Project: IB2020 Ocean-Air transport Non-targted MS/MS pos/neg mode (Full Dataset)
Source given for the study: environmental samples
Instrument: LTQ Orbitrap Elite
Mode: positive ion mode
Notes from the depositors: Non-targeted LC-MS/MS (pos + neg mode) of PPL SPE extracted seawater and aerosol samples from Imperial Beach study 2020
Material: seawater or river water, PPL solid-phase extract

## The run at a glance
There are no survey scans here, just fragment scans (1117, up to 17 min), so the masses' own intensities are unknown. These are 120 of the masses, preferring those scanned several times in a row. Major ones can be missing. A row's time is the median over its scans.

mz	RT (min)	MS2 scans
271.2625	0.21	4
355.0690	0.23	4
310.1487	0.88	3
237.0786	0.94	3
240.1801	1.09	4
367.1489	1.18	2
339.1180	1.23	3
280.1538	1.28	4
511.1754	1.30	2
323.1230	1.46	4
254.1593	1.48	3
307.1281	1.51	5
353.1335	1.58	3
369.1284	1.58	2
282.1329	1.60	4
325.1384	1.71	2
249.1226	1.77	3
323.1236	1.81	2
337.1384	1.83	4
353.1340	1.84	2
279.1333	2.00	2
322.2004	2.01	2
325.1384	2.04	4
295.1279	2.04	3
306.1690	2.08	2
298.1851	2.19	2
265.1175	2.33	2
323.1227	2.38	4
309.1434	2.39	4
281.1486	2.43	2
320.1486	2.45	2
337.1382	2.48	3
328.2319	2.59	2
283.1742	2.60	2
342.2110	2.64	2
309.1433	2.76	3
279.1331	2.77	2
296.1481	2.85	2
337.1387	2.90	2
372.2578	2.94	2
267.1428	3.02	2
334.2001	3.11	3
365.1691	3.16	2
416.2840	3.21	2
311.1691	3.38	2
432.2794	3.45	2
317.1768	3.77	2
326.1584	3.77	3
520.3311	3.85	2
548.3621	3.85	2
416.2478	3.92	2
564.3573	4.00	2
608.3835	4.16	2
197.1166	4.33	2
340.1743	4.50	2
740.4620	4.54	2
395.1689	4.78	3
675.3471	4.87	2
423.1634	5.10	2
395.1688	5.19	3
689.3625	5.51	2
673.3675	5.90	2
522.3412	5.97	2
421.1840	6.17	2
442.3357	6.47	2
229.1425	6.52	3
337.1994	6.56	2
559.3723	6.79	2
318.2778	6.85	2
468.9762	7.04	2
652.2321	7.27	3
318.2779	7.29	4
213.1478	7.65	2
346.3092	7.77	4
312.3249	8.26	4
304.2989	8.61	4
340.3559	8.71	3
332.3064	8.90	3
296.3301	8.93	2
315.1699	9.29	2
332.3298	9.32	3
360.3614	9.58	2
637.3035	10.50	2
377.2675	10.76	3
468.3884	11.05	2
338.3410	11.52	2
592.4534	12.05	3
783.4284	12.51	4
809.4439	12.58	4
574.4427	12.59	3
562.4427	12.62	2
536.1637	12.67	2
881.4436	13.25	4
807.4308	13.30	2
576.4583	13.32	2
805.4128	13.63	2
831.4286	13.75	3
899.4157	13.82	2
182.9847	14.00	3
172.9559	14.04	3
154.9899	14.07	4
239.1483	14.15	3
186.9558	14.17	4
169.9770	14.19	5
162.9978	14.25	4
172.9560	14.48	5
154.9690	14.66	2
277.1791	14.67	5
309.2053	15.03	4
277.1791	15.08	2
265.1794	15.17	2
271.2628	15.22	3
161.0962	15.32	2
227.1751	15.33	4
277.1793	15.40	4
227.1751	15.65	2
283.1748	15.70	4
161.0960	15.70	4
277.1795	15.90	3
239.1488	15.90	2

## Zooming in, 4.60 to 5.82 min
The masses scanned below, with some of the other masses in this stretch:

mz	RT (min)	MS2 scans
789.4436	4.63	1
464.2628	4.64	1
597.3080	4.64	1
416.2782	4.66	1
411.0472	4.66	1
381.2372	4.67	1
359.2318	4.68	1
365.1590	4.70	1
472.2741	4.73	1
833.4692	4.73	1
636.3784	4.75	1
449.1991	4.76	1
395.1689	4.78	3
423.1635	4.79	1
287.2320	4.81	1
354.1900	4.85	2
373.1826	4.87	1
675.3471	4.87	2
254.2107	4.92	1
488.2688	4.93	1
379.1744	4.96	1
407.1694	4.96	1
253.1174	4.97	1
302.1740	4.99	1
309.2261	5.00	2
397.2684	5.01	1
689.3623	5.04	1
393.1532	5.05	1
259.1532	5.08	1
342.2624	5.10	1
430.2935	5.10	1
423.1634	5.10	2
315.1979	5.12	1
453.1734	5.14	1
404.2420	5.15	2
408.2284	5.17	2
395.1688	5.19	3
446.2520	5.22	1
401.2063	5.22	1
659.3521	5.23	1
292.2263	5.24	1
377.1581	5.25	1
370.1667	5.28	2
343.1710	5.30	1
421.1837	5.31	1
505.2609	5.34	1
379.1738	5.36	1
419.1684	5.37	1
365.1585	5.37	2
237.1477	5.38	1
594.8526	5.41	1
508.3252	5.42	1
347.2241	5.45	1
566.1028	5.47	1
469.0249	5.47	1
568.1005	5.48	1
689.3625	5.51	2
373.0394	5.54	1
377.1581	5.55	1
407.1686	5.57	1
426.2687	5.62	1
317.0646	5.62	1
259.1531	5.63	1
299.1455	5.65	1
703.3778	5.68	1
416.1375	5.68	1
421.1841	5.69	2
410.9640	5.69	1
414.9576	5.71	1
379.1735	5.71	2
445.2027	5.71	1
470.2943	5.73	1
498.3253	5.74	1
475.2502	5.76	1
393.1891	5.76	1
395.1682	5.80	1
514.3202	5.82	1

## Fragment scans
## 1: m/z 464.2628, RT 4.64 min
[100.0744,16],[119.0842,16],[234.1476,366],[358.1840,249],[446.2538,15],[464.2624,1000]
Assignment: Best ion formula, uncertain: C25H38NO7+.
Peak formulas, by exact mass:
- 464.2624 C25H38NO7+ (precursor)
- 358.1840 C17H28NO7+
- 234.1476 C14H20NO2+
- 119.0842 C9H11+
- 100.0744 C5H10NO+

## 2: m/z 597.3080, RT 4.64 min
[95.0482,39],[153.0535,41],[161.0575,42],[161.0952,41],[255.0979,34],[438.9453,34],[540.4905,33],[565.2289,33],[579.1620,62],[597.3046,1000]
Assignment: Ion formula C25H50NaO14+; adduct and structure open. This ion alone may not settle the call.

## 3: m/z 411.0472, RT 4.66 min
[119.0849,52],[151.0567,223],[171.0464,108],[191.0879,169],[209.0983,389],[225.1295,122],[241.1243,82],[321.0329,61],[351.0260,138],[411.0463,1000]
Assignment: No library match. Formula candidates: C16H20BrN4O2S+, score 0.32. Mass differences fit C2H4O2 to 351.0260. Fragments with one fitting formula: 119.0849 C9H11+.

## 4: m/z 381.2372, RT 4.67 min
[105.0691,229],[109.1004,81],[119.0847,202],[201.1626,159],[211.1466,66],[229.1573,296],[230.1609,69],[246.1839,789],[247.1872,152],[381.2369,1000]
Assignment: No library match. Formula candidates: C20H33N2O5+, score 0.82. If C20H33N2O5+: peaks explained: 246.1839 C16H24NO+, 229.1573 C16H21O+, 201.1626 C15H21+, 119.0847 C9H11+, 109.1004 C8H13+, 105.0691 C8H9+.

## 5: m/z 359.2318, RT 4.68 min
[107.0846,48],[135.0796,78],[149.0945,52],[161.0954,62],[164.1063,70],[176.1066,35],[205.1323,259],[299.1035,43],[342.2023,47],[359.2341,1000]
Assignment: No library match. No formula scored well. Fragments with one fitting formula: 164.1063 C10H14NO+, 135.0796 C9H11O+, 107.0846 C8H11+.

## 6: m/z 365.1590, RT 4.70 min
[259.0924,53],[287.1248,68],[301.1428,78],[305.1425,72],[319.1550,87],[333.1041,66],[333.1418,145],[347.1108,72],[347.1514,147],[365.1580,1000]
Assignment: Ion formula C19H25O7+; adduct and structure open. This scan alone may not settle the call.

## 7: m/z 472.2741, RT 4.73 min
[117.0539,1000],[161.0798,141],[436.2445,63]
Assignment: Ion C20H42NO11+, likely [M+NH4]+ of C20H38O11; structure open. This scan alone may not settle the call.
Peak formulas, by exact mass:
- 161.0798 C7H13O4+
- 117.0539 C5H9O3+
Candidates for C20H38O11 [M+NH4]+, with the chance of each:
- CCOC(=O)CCOCCOCCOCCOCCOCCOCCOCC(=O)OC, p=0.32
- COC(=O)CCOCCOCCOCCOCCOCCOCCOCCC(=O)OC, p=0.03
- none of these, p=0.65

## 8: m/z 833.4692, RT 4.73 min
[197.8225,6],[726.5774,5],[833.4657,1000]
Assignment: Best ion formula, uncertain: C36H74NaO19+. This ion alone may not settle the call.

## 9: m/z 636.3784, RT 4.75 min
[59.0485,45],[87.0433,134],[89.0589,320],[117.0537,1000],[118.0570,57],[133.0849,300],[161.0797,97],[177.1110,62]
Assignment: [M+NH4]+ of C27H54O15, probably COC(=O)COCCOCCOCCOCCOCCOCCOCCOCCOCCOCCOCCOCCO. Likely class: Carboxylic acids and derivatives.
Peak formulas, by exact mass:
- 177.1110 C8H17O4+
- 161.0797 C7H13O4+
- 133.0849 C6H13O3+
- 117.0537 C5H9O3+
- 89.0589 C4H9O2+
- 87.0433 C4H7O2+
- 59.0485 C3H7O+
Candidates for C27H54O15 [M+NH4]+, with the chance of each:
- COC(=O)COCCOCCOCCOCCOCCOCCOCCOCCOCCOCCOCCOCCO, p=0.74
- O=C(O)CCOCCOCCOCCOCCOCCOCCOCCOCCOCCOCCOCCOCCO, p=0.06
- none of these, p=0.20

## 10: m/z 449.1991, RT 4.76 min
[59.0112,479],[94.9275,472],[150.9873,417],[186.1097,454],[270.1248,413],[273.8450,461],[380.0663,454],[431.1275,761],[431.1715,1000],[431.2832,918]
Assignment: Best ion formula, uncertain: C18H34NaO11+. This ion alone may not settle the call.

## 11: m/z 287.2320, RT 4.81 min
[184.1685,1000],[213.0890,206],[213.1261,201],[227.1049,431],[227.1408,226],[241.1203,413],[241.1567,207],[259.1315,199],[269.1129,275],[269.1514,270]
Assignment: Best ion formula, uncertain: C15H31N2O3+. This scan alone may not settle the call.

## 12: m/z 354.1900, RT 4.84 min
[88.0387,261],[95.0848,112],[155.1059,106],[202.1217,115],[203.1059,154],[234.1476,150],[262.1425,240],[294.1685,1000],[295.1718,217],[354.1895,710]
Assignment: Ion C18H28NO6+, likely [M+H]+ of C18H27NO6; structure open.
Peak formulas, by exact mass:
- 354.1895 C18H28NO6+ (precursor)
- 294.1685 C16H24NO4+
- 262.1425 C15H20NO3+
- 234.1476 C14H20NO2+
- 203.1059 C13H15O2+
- 202.1217 C13H16NO+
- 155.1059 C9H15O2+
- 95.0848 C7H11+
- 88.0387 C3H6NO2+
Candidates for C18H27NO6 [M+H]+, with the chance of each:
- COC(=O)CC1C(C(C)=CC=CC(C)C(=O)OC)CNC1C(=O)OC (in silico), p=0.14
- none of these, p=0.86

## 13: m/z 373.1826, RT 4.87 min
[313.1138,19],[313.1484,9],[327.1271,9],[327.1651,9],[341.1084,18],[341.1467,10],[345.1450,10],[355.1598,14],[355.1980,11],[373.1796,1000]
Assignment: Ion formula C16H30NaO8+; adduct and structure open. This ion alone may not settle the call.

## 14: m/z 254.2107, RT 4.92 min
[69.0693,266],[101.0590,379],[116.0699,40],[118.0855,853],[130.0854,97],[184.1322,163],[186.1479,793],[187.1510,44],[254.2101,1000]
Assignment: Ion formula C15H28NO2+; adduct and structure open.
Peak formulas, by exact mass:
- 254.2101 C15H28NO2+ (precursor)
- 186.1479 C10H20NO2+
- 184.1322 C10H18NO2+
- 130.0854 C6H12NO2+
- 118.0855 C5H12NO2+
- 116.0699 C5H10NO2+
- 101.0590 C5H9O2+
- 69.0693 C5H9+

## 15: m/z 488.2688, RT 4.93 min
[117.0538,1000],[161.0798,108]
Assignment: Ion C20H42NO12+, likely [M+NH4]+ of C20H38O12; structure open.
Peak formulas, by exact mass:
- 161.0798 C7H13O4+
- 117.0538 C5H9O3+
Candidates for C20H38O12 [M+NH4]+, with the chance of each:
- COC(=O)COCCOCCOCCOCCOCCOCCOCCOCC(=O)OC, p=0.46
- O=C(O)CCOCCOCCOCCOCCOCCOCCOCCOCCC(=O)O, p=0.08
- none of these, p=0.46

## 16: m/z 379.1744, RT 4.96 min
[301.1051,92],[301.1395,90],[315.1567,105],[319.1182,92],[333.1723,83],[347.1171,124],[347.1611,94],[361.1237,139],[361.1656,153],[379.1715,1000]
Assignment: Best ion formula, uncertain: C20H27O7+. This scan alone may not settle the call.

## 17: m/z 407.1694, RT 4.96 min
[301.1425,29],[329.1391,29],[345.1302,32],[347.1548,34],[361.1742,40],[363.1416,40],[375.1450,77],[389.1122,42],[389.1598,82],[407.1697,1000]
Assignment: Best ion formula, uncertain: C21H27O8+. This scan alone may not settle the call.

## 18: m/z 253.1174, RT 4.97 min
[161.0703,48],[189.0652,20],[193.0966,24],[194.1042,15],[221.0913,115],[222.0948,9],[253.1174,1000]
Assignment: Ion C12H17N2O4+, likely [M+H]+ of C12H16N2O4; structure open. Likely class: Benzene and substituted derivatives.
Peak formulas, by exact mass:
- 253.1174 C12H17N2O4+ (precursor)
- 221.0913 C11H13N2O3+
- 194.1042 C10H14N2O2+•
- 193.0966 C10H13N2O2+
- 189.0652 C10H9N2O2+
- 161.0703 C9H9N2O+
Candidates for C12H16N2O4 [M+H]+, with the chance of each:
- COC(=O)Nc1cc(C)c(NC(=O)OC)cc1C (in silico), p=0.11
- methyl 3-[5-(3-methoxy-3-oxopropyl)pyrazin-2-yl]propanoate, COC(=O)CCc1cnc(CCC(=O)OC)cn1, p=0.07
- COC(=O)CCc1cnc(CCC(=O)OC)nc1, p=0.03
- none of these, p=0.79

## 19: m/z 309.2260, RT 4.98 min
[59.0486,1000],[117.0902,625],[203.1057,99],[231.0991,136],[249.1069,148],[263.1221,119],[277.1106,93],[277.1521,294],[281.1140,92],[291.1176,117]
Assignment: Ion C15H33O6+, likely [M+H]+ of C15H32O6; structure open. Likely class: Organooxygen compounds.
Peak formulas, by exact mass:
- 117.0902 C6H13O2+
- 59.0486 C3H7O+
Candidates for C15H32O6 [M+H]+, with the chance of each:
- PPG (5), CC(O)COC(C)COC(C)COC(C)COC(C)CO, p=0.29
- none of these, p=0.71

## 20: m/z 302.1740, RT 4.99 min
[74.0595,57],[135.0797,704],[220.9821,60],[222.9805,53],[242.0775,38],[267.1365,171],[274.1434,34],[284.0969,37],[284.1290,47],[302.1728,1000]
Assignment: Ion formula C18H24NO3+; adduct and structure open. Likely class: Benzene and substituted derivatives.
Peak formulas, by exact mass:
- 302.1728 C18H24NO3+ (precursor)
- 267.1365 C18H19O2+
- 135.0797 C9H11O+
- 74.0595 C3H8NO+

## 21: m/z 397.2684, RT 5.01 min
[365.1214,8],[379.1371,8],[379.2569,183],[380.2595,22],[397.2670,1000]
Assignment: Ion formula C21H37N2O5+; adduct and structure open. This scan alone may not settle the call.
Peak formulas, by exact mass:
- 397.2670 C21H37N2O5+ (precursor)
- 379.2569 C21H35N2O4+

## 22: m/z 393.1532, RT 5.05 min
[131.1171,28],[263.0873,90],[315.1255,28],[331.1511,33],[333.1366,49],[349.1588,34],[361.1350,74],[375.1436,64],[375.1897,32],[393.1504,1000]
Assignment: Ion formula C20H25O8+; adduct and structure open. This scan alone may not settle the call.

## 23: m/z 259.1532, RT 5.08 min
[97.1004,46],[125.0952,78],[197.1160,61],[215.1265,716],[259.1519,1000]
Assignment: Tentatively 1,4,7-trioxacyclohexadecane-8,16-dione, O=C1CCCCCCCC(=O)OCCOCCO1 or a related isomer (C13H22O5, [M+H]+).
Peak formulas, by exact mass:
- 259.1519 C13H23O5+ (precursor)
- 215.1265 C11H19O4+
- 197.1160 C11H17O3+
- 125.0952 C8H13O+
- 97.1004 C7H13+
Candidates, with the chance of each:
- 1,4,7-trioxacyclohexadecane-8,16-dione, O=C1CCCCCCCC(=O)OCCOCCO1 as [M+H]+, p=0.35
- 9-[2-(2-hydroxyethoxy)ethoxy]-9-oxononanoic acid, O=C(O)CCCCCCCC(=O)OCCOCCO as [M+H-H2O]+, p=0.05
- bis(2-hydroxyethyl) nonanedioate, O=C(CCCCCCCC(=O)OCCO)OCCO as [M+H-H2O]+, p=0.04
- none of these, p=0.56

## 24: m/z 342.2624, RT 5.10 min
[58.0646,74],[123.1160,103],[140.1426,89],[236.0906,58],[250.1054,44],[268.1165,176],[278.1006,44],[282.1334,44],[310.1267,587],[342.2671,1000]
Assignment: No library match. No formula scored well. Fragments with one fitting formula: 140.1426 C9H18N+, 123.1160 C9H15+, 58.0646 C3H8N+.

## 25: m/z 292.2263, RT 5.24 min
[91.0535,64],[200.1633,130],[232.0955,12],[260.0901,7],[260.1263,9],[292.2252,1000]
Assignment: Ion C18H30NO2+, likely [M+H]+ of C18H29NO2; structure open.
Peak formulas, by exact mass:
- 292.2252 C18H30NO2+ (precursor)
- 200.1633 C11H22NO2+
- 91.0535 C7H7+

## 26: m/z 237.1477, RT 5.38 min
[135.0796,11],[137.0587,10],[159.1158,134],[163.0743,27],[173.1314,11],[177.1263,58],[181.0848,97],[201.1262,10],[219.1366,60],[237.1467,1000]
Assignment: Ion formula C14H21O3+; adduct and structure open.
Peak formulas, by exact mass:
- 237.1467 C14H21O3+ (precursor)
- 219.1366 C14H19O2+
- 201.1262 C14H17O+
- 181.0848 C10H13O3+
- 177.1263 C12H17O+
- 173.1314 C13H17+
- 163.0743 C10H11O2+
- 159.1158 C12H15+
- 137.0587 C8H9O2+
- 135.0796 C9H11O+

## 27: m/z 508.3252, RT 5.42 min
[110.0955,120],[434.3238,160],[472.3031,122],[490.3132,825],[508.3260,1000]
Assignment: Ion formula C28H46NO7+; adduct and structure open.
Peak formulas, by exact mass:
- 508.3260 C28H46NO7+ (precursor)
- 490.3132 C28H44NO6+
- 472.3031 C28H42NO5+
- 434.3238 C26H44NO4+
- 110.0955 C7H12N+

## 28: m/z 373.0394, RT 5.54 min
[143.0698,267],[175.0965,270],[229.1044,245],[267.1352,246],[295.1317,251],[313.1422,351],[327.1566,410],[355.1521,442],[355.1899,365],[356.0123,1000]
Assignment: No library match. No formula scored well. Mass differences fit NH3 to 356.0123. Fragments with one fitting formula: 143.0698 C7H11O3+.

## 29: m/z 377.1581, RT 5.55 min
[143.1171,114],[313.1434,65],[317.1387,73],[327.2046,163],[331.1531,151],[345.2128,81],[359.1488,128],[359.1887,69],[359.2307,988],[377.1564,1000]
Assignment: Ion formula C20H25O7+; adduct and structure open. This scan alone may not settle the call.

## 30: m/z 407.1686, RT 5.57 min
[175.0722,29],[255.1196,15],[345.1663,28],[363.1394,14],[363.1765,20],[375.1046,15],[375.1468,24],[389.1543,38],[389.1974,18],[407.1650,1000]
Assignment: Ion formula C21H27O8+; adduct and structure open. This scan alone may not settle the call.

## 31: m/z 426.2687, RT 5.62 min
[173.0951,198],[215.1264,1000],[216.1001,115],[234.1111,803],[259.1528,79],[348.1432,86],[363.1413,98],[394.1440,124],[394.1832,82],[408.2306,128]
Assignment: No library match. Formula candidates: C19H40NO9+, score 0.50. If C19H40NO9+: peaks explained: 234.1111 C13H16NO3+, 216.1001 C13H14NO2+, 215.1264 C11H19O4+, 173.0951 C12H13O+.

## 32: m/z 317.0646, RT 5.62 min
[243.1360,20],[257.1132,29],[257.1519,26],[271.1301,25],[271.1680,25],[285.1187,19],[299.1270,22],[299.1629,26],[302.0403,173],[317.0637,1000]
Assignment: Ion formula C16H13O7+; adduct and structure open.

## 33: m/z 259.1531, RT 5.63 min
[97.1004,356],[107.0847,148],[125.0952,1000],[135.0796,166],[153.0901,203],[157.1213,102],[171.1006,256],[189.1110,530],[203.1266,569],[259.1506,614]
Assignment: Ion C13H23O5+, likely [M+H]+ of C13H22O5; structure open.
Peak formulas, by exact mass:
- 259.1506 C13H23O5+ (precursor)
- 203.1266 C10H19O4+
- 189.1110 C9H17O4+
- 171.1006 C9H15O3+
- 157.1213 C9H17O2+
- 153.0901 C9H13O2+
- 135.0796 C9H11O+
- 125.0952 C8H13O+
- 107.0847 C8H11+
- 97.1004 C7H13+

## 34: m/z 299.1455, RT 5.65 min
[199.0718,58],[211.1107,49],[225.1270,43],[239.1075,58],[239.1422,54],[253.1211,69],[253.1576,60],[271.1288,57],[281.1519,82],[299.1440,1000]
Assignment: Best ion formula, uncertain: C19H23OS+. The call may need more than this one scan.

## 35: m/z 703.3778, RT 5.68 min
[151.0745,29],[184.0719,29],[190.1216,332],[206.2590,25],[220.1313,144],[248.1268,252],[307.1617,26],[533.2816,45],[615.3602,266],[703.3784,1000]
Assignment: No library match. No formula scored well. Fragments with one fitting formula: 151.0745 C9H11O2+.

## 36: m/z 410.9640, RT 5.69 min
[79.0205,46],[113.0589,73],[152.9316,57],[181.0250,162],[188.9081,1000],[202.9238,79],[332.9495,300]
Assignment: Reads as inorganic or metal-containing ion.

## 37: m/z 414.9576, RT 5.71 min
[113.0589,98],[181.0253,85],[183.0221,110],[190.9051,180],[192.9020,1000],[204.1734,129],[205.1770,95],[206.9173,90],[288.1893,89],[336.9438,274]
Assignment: Reads as inorganic or metal-containing ion. This scan alone may not settle the call.

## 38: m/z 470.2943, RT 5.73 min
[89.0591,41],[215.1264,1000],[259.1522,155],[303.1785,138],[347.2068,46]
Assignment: Ion C21H44NO10+, likely [M+NH4]+ of C21H40O10; structure open.
Peak formulas, by exact mass:
- 215.1264 C11H19O4+
- 89.0591 C4H9O2+
Candidates for C21H40O10 [M+NH4]+, with the chance of each:
- O=C(O)CCCCCCCC(=O)OCCOCCOCCOCCOCCOCCO (in silico), p=0.21
- none of these, p=0.79

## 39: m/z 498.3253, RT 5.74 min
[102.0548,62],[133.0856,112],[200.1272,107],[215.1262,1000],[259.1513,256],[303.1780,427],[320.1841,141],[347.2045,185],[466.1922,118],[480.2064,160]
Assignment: Ion C23H48NO10+, likely [M+NH4]+ of C23H44O10; structure open. This scan alone may not settle the call.
Peak formulas, by exact mass:
- 259.1513 C13H23O5+
- 215.1262 C11H19O4+
- 200.1272 C10H18NO3+
- 133.0856 C6H13O3+

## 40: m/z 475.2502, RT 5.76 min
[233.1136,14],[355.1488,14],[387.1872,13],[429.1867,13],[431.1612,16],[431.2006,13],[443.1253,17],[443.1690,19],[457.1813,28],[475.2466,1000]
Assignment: Appears at about the same time as scan 38, and together they fit one molecule, C21H40O10, as [M+NH4]+ there and [M+Na]+ here. The ion is then C21H40NaO10+.

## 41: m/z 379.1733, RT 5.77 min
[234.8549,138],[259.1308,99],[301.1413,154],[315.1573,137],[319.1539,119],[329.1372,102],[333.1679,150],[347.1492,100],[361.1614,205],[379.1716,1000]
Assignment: Ion C20H27O7+, likely [M+H]+ of C20H26O7; structure open.
Peak formulas, by exact mass:
- 379.1716 C20H27O7+ (precursor)
- 361.1614 C20H25O6+
- 333.1679 C19H25O5+
- 329.1372 C19H21O5+
- 315.1573 C19H23O4+
- 301.1413 C18H21O4+
- 259.1308 C16H19O3+

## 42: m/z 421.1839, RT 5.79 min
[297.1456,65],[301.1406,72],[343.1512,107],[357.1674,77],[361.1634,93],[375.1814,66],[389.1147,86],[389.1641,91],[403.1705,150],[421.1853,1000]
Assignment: Ion C22H29O8+, likely [M+H]+ of C22H28O8; structure open.
Peak formulas, by exact mass:
- 421.1853 C22H29O8+ (precursor)
- 361.1634 C20H25O6+
- 357.1674 C21H25O5+
- 343.1512 C20H23O5+
- 301.1406 C18H21O4+
- 297.1456 C19H21O3+

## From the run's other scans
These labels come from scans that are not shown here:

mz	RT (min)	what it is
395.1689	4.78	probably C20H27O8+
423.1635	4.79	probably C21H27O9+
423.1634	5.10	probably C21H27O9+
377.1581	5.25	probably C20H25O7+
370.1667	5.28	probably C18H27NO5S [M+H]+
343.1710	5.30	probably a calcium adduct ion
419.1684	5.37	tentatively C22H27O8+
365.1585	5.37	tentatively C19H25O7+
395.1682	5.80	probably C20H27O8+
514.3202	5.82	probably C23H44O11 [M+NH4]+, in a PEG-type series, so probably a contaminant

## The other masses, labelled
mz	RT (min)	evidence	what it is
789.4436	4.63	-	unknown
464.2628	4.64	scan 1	tentatively C25H38NO7+
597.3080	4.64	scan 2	probably C25H50NaO14+
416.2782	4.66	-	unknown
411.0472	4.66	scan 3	unknown
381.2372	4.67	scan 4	unknown
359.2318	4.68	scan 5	unknown
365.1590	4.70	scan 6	probably C19H25O7+
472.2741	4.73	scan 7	probably C20H38O11 [M+NH4]+
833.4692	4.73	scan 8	tentatively C36H74NaO19+
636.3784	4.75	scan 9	likely COC(=O)COCCOCCOCCOCCOCCOCCOCCOCCOCCOCCOCCOCCO, C27H54O15 [M+NH4]+, usually a lab contaminant
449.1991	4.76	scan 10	tentatively C18H34NaO11+
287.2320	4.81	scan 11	tentatively C15H31N2O3+
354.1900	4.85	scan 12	probably C18H27NO6 [M+H]+
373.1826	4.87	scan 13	probably C16H30NaO8+
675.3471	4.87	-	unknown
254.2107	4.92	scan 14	C15H28NO2+
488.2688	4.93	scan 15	probably C20H38O12 [M+NH4]+
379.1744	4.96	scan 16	tentatively C20H27O7+
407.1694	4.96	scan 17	tentatively C21H27O8+
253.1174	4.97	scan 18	probably C12H16N2O4 [M+H]+
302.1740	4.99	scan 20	C18H24NO3+
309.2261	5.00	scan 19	probably C15H32O6 [M+H]+
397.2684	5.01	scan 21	probably C21H37N2O5+
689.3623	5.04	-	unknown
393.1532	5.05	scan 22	probably C20H25O8+
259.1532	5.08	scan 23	tentatively 1,4,7-trioxacyclohexadecane-8,16-dione or an isomer, C13H22O5 [M+H]+, usually a lab contaminant
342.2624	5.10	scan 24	unknown
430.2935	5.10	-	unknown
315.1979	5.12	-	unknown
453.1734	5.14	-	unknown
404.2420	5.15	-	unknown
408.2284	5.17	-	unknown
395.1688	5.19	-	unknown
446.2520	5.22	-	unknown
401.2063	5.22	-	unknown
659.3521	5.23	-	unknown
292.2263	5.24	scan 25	probably C18H29NO2 [M+H]+
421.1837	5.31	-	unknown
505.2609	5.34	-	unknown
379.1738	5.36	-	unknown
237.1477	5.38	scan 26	C14H21O3+
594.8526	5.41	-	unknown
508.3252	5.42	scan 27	C28H46NO7+
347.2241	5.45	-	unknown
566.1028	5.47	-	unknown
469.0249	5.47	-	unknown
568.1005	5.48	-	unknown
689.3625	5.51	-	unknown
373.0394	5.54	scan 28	unknown
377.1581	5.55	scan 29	probably C20H25O7+
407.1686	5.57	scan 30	probably C21H27O8+
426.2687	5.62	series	likely a PEG-type polymer or detergent, in a series 44.026 Da apart in neutral mass
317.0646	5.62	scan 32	probably C16H13O7+
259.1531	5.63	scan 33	probably C13H22O5 [M+H]+
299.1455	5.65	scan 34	tentatively C19H23OS+
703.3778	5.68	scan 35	unknown
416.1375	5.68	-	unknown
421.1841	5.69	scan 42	probably C22H28O8 [M+H]+
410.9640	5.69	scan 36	probably an inorganic or metal-containing ion
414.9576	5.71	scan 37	probably an inorganic or metal-containing ion
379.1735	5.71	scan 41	probably C20H26O7 [M+H]+
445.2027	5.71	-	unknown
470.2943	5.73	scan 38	probably C21H40O10 [M+NH4]+, in a PEG-type series, so probably a contaminant
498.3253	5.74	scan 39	probably C23H44O10 [M+NH4]+
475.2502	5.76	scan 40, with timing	probably [M+Na]+ of the molecule that gives 470.2943 (C21H40O10), in a PEG-type series, so probably a contaminant
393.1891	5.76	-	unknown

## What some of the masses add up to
- At 5.73 min, 2 masses probably come from one molecule, C21H40O10, in a PEG-type series, so probably a contaminant: 470.2943 [M+NH4]+ and 475.2502 [M+Na]+.